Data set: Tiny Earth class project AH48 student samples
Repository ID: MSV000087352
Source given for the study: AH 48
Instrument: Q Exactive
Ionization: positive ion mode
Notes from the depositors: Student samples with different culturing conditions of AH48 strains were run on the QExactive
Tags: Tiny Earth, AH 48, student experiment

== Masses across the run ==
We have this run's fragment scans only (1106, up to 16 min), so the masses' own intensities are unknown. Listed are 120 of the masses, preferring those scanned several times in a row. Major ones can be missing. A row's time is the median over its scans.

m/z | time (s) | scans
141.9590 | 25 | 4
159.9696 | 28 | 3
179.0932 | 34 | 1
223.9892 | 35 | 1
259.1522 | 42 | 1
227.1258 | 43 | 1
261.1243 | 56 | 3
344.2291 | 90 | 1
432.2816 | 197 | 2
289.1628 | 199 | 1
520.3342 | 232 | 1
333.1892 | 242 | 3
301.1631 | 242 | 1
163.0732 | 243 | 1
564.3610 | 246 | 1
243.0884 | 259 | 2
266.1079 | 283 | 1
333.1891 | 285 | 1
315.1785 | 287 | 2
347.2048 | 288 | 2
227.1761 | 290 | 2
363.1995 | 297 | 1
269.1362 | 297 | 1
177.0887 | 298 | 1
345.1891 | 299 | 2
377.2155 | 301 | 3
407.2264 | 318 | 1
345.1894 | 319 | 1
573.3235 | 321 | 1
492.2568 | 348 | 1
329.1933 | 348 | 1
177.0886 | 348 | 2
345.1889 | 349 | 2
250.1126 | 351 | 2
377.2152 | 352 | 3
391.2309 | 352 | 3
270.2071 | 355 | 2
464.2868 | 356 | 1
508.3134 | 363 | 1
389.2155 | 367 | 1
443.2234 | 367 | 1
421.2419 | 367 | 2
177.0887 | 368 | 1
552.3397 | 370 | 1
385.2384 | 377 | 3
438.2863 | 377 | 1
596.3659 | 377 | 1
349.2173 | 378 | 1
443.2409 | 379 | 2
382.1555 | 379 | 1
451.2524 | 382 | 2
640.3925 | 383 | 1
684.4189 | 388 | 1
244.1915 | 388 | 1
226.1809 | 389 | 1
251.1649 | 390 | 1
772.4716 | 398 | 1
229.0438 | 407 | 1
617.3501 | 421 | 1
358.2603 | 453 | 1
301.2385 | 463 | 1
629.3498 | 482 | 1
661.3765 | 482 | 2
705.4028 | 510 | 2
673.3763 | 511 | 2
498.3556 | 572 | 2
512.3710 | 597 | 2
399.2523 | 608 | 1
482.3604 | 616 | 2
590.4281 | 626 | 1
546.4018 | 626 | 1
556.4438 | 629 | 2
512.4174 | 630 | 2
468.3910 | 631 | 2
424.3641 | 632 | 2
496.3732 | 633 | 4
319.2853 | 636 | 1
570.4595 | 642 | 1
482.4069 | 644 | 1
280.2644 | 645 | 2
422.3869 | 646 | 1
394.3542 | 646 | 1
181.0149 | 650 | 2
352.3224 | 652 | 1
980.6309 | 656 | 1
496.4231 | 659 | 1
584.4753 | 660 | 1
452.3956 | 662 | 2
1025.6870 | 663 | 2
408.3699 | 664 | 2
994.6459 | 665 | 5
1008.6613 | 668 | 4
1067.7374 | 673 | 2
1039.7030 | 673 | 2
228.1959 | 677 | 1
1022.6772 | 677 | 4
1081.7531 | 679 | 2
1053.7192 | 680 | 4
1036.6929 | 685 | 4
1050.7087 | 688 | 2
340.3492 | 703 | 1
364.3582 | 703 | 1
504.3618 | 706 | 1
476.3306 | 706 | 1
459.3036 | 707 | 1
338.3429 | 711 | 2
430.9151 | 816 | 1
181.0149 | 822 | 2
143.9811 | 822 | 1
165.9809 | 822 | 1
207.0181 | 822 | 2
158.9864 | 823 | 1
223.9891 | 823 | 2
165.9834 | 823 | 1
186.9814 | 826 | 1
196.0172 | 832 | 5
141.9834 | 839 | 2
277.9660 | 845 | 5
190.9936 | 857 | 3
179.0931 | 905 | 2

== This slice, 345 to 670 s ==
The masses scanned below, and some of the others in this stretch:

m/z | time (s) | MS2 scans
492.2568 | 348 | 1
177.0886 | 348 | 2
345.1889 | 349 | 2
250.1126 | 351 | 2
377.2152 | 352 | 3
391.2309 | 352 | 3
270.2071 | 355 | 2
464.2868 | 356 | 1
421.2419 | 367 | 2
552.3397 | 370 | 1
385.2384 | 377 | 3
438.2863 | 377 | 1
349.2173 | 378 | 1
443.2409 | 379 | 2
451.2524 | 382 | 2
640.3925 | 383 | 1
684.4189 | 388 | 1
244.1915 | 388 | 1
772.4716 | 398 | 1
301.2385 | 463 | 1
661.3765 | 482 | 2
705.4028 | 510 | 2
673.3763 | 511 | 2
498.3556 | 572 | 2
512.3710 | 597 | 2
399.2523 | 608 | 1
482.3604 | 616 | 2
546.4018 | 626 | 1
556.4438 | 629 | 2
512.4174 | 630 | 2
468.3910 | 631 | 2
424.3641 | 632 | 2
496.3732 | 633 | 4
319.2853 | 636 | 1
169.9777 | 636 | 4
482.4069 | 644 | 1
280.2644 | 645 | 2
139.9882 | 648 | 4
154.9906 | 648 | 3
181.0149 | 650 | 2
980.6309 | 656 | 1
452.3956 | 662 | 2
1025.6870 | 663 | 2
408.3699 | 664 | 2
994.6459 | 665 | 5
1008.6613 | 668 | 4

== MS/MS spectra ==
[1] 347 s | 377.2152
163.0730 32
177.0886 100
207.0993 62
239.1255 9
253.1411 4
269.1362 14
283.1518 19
[M+H]+ of C14H28N6O6; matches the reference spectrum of C(OC)N(COC)c1nc(N(CO)COC)nc(N(COC)COC)n1. Regioisomers cannot be ruled out by MS2.
Peaks: m/z 283.1518 C11H19N6O3+; m/z 207.0993 C8H11N6O+; m/z 177.0886 C7H9N6+; m/z 163.0730 C6H7N6+

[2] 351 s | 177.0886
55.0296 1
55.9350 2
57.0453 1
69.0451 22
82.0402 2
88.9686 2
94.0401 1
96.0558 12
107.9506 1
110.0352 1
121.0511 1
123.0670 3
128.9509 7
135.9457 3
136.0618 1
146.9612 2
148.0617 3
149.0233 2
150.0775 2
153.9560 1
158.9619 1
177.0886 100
Composition C7H9N6+; not identified further. May be an in-source fragment. Confidence 0.99.
Peaks: m/z 177.0886 C7H9N6+ (precursor); m/z 150.0775 C6H8N5+ (loss of HCN); m/z 148.0617 C6H6N5+ (loss of CH3N); m/z 136.0618 C5H6N5+ (loss of C2H3N); m/z 123.0670 C5H7N4+ (loss of C2H2N2); m/z 121.0511 C5H5N4+ (loss of C2H4N2); m/z 96.0558 C4H6N3+ (loss of C3H3N3); m/z 94.0401 C4H4N3+ (loss of C3H5N3); m/z 82.0402 C3H4N3+ (loss of C4H5N3); m/z 69.0451 C3H5N2+; m/z 57.0453 C2H5N2+; m/z 55.0296 C2H3N2+

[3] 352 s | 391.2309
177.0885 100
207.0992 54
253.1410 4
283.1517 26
Hexa(methoxymethyl)melamine, C15H30N6O6, [M+H]+, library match (level 2). SMILES COCN(COC)c1nc(N(COC)COC)nc(N(COC)COC)n1 A positional isomer or stereoisomer could give the same spectrum. Belongs to Organic nitrogen compounds / Organonitrogen compounds.
Peaks: m/z 253.1410 C9H21N2O6+; m/z 207.0992 C8H11N6O+; m/z 177.0885 C7H9N6+

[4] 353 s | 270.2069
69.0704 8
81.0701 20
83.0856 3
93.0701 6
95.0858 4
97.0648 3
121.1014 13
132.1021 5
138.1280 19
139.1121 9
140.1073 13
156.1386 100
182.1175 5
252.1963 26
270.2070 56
Composition C15H28NO3+; not identified further. Confidence 1.00.
Peaks: m/z 270.2070 C15H28NO3+ (precursor); m/z 252.1963 C15H26NO2+ (loss of H2O); m/z 182.1175 C10H16NO2+ (loss of C5H12O); m/z 156.1386 C9H18NO+; m/z 140.1073 C8H14NO+; m/z 139.1121 C9H15O+; m/z 138.1280 C9H16N+; m/z 132.1021 C6H14NO2+; m/z 121.1014 C9H13+; m/z 95.0858 C7H11+; m/z 93.0701 C7H9+; m/z 81.0701 C6H9+; m/z 69.0704 C5H9+

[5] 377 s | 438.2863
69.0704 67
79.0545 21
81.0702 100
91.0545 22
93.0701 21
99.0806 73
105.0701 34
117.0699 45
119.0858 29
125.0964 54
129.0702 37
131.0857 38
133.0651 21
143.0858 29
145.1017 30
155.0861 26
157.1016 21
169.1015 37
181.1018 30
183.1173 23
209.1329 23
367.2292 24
C24H40NO6+; most likely C24H36O6 as [M+NH4]+. No structure assigned. Confidence 0.91.
Peaks: m/z 209.1329 C16H17+; m/z 183.1173 C14H15+; m/z 181.1018 C14H13+; m/z 169.1015 C13H13+; m/z 157.1016 C12H13+; m/z 155.0861 C12H11+; m/z 145.1017 C11H13+; m/z 143.0858 C11H11+; m/z 133.0651 C9H9O+; m/z 131.0857 C10H11+; m/z 129.0702 C10H9+; m/z 125.0964 C8H13O+; m/z 119.0858 C9H11+; m/z 117.0699 C9H9+; m/z 105.0701 C8H9+; m/z 99.0806 C6H11O+; m/z 93.0701 C7H9+; m/z 91.0545 C7H7+; m/z 81.0702 C6H9+; m/z 79.0545 C6H7+; m/z 69.0704 C5H9+

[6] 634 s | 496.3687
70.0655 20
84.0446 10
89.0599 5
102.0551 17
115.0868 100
Formula: undetermined. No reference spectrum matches.

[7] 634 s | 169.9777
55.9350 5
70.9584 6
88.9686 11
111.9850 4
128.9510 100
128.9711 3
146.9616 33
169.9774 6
Likely inorganic or metal-containing ion. Confidence 0.80.

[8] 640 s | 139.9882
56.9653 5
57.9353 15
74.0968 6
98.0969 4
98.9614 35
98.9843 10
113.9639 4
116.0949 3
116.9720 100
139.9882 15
Likely inorganic or metal-containing ion. Confidence 0.80.

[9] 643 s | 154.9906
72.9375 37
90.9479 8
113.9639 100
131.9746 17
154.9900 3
Likely inorganic or metal-containing ion. Confidence 0.80.

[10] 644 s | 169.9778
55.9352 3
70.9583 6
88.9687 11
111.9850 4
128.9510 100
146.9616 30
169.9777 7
Likely inorganic or metal-containing ion. Confidence 0.80.

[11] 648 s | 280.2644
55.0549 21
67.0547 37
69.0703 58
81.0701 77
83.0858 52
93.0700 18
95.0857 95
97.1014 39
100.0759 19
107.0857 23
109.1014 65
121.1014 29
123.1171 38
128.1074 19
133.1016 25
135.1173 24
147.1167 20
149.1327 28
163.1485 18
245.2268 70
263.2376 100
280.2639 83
A weak lead: FA 18:2 amide, C18H33NO, [M+H]+. Confidence 0.66.
Peaks: m/z 280.2639 C18H34NO+ (precursor); m/z 263.2376 C18H31O+ (loss of NH3); m/z 245.2268 C18H29+ (loss of H2O + NH3); m/z 163.1485 C12H19+; m/z 149.1327 C11H17+; m/z 147.1167 C11H15+; m/z 135.1173 C10H15+; m/z 133.1016 C10H13+; m/z 128.1074 C7H14NO+; m/z 123.1171 C9H15+; m/z 121.1014 C9H13+; m/z 109.1014 C8H13+; m/z 107.0857 C8H11+; m/z 100.0759 C5H10NO+; m/z 97.1014 C7H13+; m/z 95.0857 C7H11+; m/z 93.0700 C7H9+; m/z 83.0858 C6H11+; m/z 81.0701 C6H9+; m/z 69.0703 C5H9+; m/z 67.0547 C5H7+; m/z 55.0549 C4H7+

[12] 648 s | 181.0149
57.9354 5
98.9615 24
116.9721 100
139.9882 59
Likely inorganic or metal-containing ion. Confidence 0.80.

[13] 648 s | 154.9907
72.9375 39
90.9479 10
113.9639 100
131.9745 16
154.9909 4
Likely inorganic or metal-containing ion. Confidence 0.80.

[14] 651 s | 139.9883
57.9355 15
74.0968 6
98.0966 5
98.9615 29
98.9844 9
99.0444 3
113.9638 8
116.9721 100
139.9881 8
Probably not a sample metabolite as such: nickel adduct ion, NiC4H6N2+. Confidence 0.60.

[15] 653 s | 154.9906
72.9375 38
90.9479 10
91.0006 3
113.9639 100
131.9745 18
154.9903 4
Likely inorganic or metal-containing ion. Confidence 0.80.

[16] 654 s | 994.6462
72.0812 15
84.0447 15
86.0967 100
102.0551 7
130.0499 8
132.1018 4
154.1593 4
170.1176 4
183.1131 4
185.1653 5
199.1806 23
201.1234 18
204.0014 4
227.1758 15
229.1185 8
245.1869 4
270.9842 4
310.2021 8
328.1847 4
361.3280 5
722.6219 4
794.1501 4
C50H88N7O13+; most likely C50H87N7O13 as [M+H]+. No structure assigned. Confidence 0.91. Likely class: Peptidomimetics.
Peaks: m/z 722.6219 C46H80N3O3+; m/z 361.3280 C17H41N6O2+; m/z 245.1869 C12H25N2O3+; m/z 229.1185 C10H17N2O4+; m/z 227.1758 C12H23N2O2+; m/z 201.1234 C9H17N2O3+; m/z 199.1806 C11H23N2O+; m/z 185.1653 C10H21N2O+; m/z 170.1176 C9H16NO2+; m/z 132.1018 C6H14NO2+; m/z 130.0499 C5H8NO3+; m/z 102.0551 C4H8NO2+; m/z 86.0967 C5H12N+; m/z 84.0447 C4H6NO+; m/z 72.0812 C4H10N+
Possible structures for C50H87N7O13 [M+H]+ (probability): CCCCCCCCCC1CC(=O)NC(CCC(=O)O)C(=O)NC(CC(C)C)C(=O)NC(CC(C)C)C(=O)NC(C(C)C)C(=O)NC(CC(=O)O)C(=O)NC(CC(C)C)C(=O)NC(CC(C)C)C(=O)O1: 23%; Lipopeptide NO, CC(C)CCCCCCC1CC(=O)NC(CCC(=O)O)C(=O)NC(CC(C)C)C(=O)NC(CC(C)C)C(=O)NC(C(C)C)C(=O)NC(CC(=O)O)C(=O)NC(CC(C)C)C(=O)NC(CC(C)C)C(=O)O1: 20%; none of these: 57%

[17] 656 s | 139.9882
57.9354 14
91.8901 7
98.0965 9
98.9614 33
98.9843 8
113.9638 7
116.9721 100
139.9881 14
Probably not a sample metabolite as such: nickel adduct ion, NiC4H6N2+. Confidence 0.60.

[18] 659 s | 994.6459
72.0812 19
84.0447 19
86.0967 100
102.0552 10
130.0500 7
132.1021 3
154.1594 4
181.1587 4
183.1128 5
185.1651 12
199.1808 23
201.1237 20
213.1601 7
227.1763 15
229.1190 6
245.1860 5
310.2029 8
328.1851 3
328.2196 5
C50H88N7O13+; most likely C50H87N7O13 as [M+H]+. No structure assigned. Confidence 0.95. Likely class: Peptidomimetics.
Peaks: m/z 328.2196 C11H30N5O6+; m/z 245.1860 C12H25N2O3+; m/z 229.1190 C10H17N2O4+; m/z 227.1763 C12H23N2O2+; m/z 213.1601 C11H21N2O2+; m/z 201.1237 C9H17N2O3+; m/z 199.1808 C11H23N2O+; m/z 185.1651 C10H21N2O+; m/z 183.1128 C9H15N2O2+; m/z 154.1594 C10H20N+; m/z 130.0500 C5H8NO3+; m/z 102.0552 C4H8NO2+; m/z 86.0967 C5H12N+; m/z 84.0447 C4H6NO+; m/z 72.0812 C4H10N+
Possible structures for C50H87N7O13 [M+H]+ (probability): CCCCCCCCCC1CC(=O)NC(CCC(=O)O)C(=O)NC(CC(C)C)C(=O)NC(CC(C)C)C(=O)NC(C(C)C)C(=O)NC(CC(=O)O)C(=O)NC(CC(C)C)C(=O)NC(CC(C)C)C(=O)O1: 23%; Lipopeptide NO, CC(C)CCCCCCC1CC(=O)NC(CCC(=O)O)C(=O)NC(CC(C)C)C(=O)NC(CC(C)C)C(=O)NC(C(C)C)C(=O)NC(CC(=O)O)C(=O)NC(CC(C)C)C(=O)NC(CC(C)C)C(=O)O1: 20%; none of these: 57%

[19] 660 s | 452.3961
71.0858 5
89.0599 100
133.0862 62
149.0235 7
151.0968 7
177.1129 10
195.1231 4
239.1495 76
[M+NH4]+ of C24H50O6; probably CCCCCCCCCCCCCCOCCOCCOCCOCCOCCO or a near isomer. Confidence 0.75. Likely class: Organooxygen compounds.
Peaks: m/z 239.1495 C10H23O6+; m/z 195.1231 C8H19O5+; m/z 151.0968 C6H15O4+; m/z 71.0858 C5H11+

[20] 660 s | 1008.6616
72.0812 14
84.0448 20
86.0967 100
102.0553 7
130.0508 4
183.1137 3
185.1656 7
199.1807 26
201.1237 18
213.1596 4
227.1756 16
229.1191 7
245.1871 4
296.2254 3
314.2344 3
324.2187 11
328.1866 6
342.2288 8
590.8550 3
C51H90N7O13+; most likely C51H89N7O13 as [M+H]+. No structure assigned. Confidence 0.96. Likely class: Peptidomimetics.
Peaks: m/z 328.1866 C15H26N3O5+; m/z 227.1756 C12H23N2O2+; m/z 213.1596 C11H21N2O2+; m/z 201.1237 C9H17N2O3+; m/z 199.1807 C11H23N2O+; m/z 185.1656 C10H21N2O+; m/z 102.0553 C4H8NO2+; m/z 86.0967 C5H12N+; m/z 84.0448 C4H6NO+; m/z 72.0812 C4H10N+

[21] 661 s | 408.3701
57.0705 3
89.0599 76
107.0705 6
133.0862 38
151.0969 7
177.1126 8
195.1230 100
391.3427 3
[M+NH4]+ of C22H46O5; a weak lead is 2-[2-[2-(2-tetradecoxyethoxy)ethoxy]ethoxy]ethanol, CCCCCCCCCCCCCCOCCOCCOCCOCCO or something close to it. Confidence 0.64. Likely class: Organooxygen compounds.
Peaks: m/z 195.1230 C8H19O5+; m/z 151.0969 C6H15O4+; m/z 107.0705 C4H11O3+

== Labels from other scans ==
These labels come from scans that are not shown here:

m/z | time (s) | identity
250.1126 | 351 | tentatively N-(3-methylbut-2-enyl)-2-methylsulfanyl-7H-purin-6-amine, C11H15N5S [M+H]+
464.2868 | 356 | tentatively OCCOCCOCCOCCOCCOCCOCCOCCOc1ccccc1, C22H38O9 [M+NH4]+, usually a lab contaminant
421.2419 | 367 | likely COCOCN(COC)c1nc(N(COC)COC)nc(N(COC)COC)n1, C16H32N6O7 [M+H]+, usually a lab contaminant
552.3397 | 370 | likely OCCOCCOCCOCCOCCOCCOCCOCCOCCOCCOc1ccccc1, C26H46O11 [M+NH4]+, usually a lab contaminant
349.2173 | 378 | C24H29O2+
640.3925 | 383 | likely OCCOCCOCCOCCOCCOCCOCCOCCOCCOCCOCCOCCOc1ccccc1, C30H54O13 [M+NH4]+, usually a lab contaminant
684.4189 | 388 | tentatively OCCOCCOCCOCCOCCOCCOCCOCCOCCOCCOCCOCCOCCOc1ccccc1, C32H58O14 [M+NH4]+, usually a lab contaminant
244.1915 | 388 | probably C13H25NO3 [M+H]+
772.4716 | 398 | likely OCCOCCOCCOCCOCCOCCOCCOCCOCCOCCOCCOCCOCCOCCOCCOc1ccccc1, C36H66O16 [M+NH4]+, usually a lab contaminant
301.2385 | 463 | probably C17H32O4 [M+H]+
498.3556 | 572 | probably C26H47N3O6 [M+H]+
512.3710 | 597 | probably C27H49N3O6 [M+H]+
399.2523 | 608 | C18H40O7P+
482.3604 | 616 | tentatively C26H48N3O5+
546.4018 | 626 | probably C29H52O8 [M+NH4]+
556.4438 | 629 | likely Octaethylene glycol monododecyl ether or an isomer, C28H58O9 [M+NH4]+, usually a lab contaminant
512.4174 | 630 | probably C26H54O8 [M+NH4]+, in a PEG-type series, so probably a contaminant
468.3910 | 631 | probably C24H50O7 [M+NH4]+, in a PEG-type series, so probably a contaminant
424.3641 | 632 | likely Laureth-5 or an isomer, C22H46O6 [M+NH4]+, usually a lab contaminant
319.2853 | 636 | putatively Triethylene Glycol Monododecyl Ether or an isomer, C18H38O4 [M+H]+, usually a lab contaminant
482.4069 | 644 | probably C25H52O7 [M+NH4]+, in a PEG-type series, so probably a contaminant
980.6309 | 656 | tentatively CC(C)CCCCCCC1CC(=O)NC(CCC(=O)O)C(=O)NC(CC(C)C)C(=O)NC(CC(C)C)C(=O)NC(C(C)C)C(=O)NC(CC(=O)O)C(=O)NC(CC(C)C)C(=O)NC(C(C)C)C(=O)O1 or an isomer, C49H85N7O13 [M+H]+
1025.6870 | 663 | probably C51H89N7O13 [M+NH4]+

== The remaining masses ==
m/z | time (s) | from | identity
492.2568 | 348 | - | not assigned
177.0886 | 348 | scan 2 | C7H9N6+
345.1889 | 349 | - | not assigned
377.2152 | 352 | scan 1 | putatively COCN(CO)c1nc(N(COC)COC)nc(N(COC)COC)n1, C14H28N6O6 [M+H]+, usually a lab contaminant
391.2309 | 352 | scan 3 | putatively Hexa(methoxymethyl)melamine, C15H30N6O6 [M+H]+, usually a lab contaminant
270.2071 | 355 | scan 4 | C15H28NO3+
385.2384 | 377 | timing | probably [M+H-2H2O]+ of the molecule that gives 438.2863 (C24H36O6)
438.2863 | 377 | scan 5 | probably C24H36O6 [M+NH4]+
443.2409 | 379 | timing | probably [M+Na]+ of the molecule that gives 438.2863 (C24H36O6)
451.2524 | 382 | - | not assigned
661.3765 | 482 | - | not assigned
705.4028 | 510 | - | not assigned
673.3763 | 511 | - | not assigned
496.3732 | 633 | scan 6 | not assigned
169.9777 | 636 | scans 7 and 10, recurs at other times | probably an inorganic or metal-containing ion (perhaps background, or a peak's tail)
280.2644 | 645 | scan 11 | tentatively FA 18:2 amide, C18H33NO [M+H]+
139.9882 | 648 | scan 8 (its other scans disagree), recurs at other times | probably an inorganic or metal-containing ion (perhaps background, or a peak's tail)
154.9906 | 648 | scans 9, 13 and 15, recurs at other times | probably an inorganic or metal-containing ion (perhaps background, or a peak's tail)
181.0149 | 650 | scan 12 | probably an inorganic or metal-containing ion
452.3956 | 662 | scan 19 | likely CCCCCCCCCCCCCCOCCOCCOCCOCCOCCO or an isomer, C24H50O6 [M+NH4]+, usually a lab contaminant
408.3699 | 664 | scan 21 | tentatively 2-[2-[2-(2-tetradecoxyethoxy)ethoxy]ethoxy]ethanol or an isomer, C22H46O5 [M+NH4]+, usually a lab contaminant
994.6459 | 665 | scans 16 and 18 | probably C50H87N7O13 [M+H]+
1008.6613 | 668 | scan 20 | probably C51H89N7O13 [M+H]+

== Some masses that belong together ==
- At 377 s, 3 masses probably come from one molecule, C24H36O6: 438.2863 [M+NH4]+, 443.2409 [M+Na]+ and 385.2384 [M+H-2H2O]+.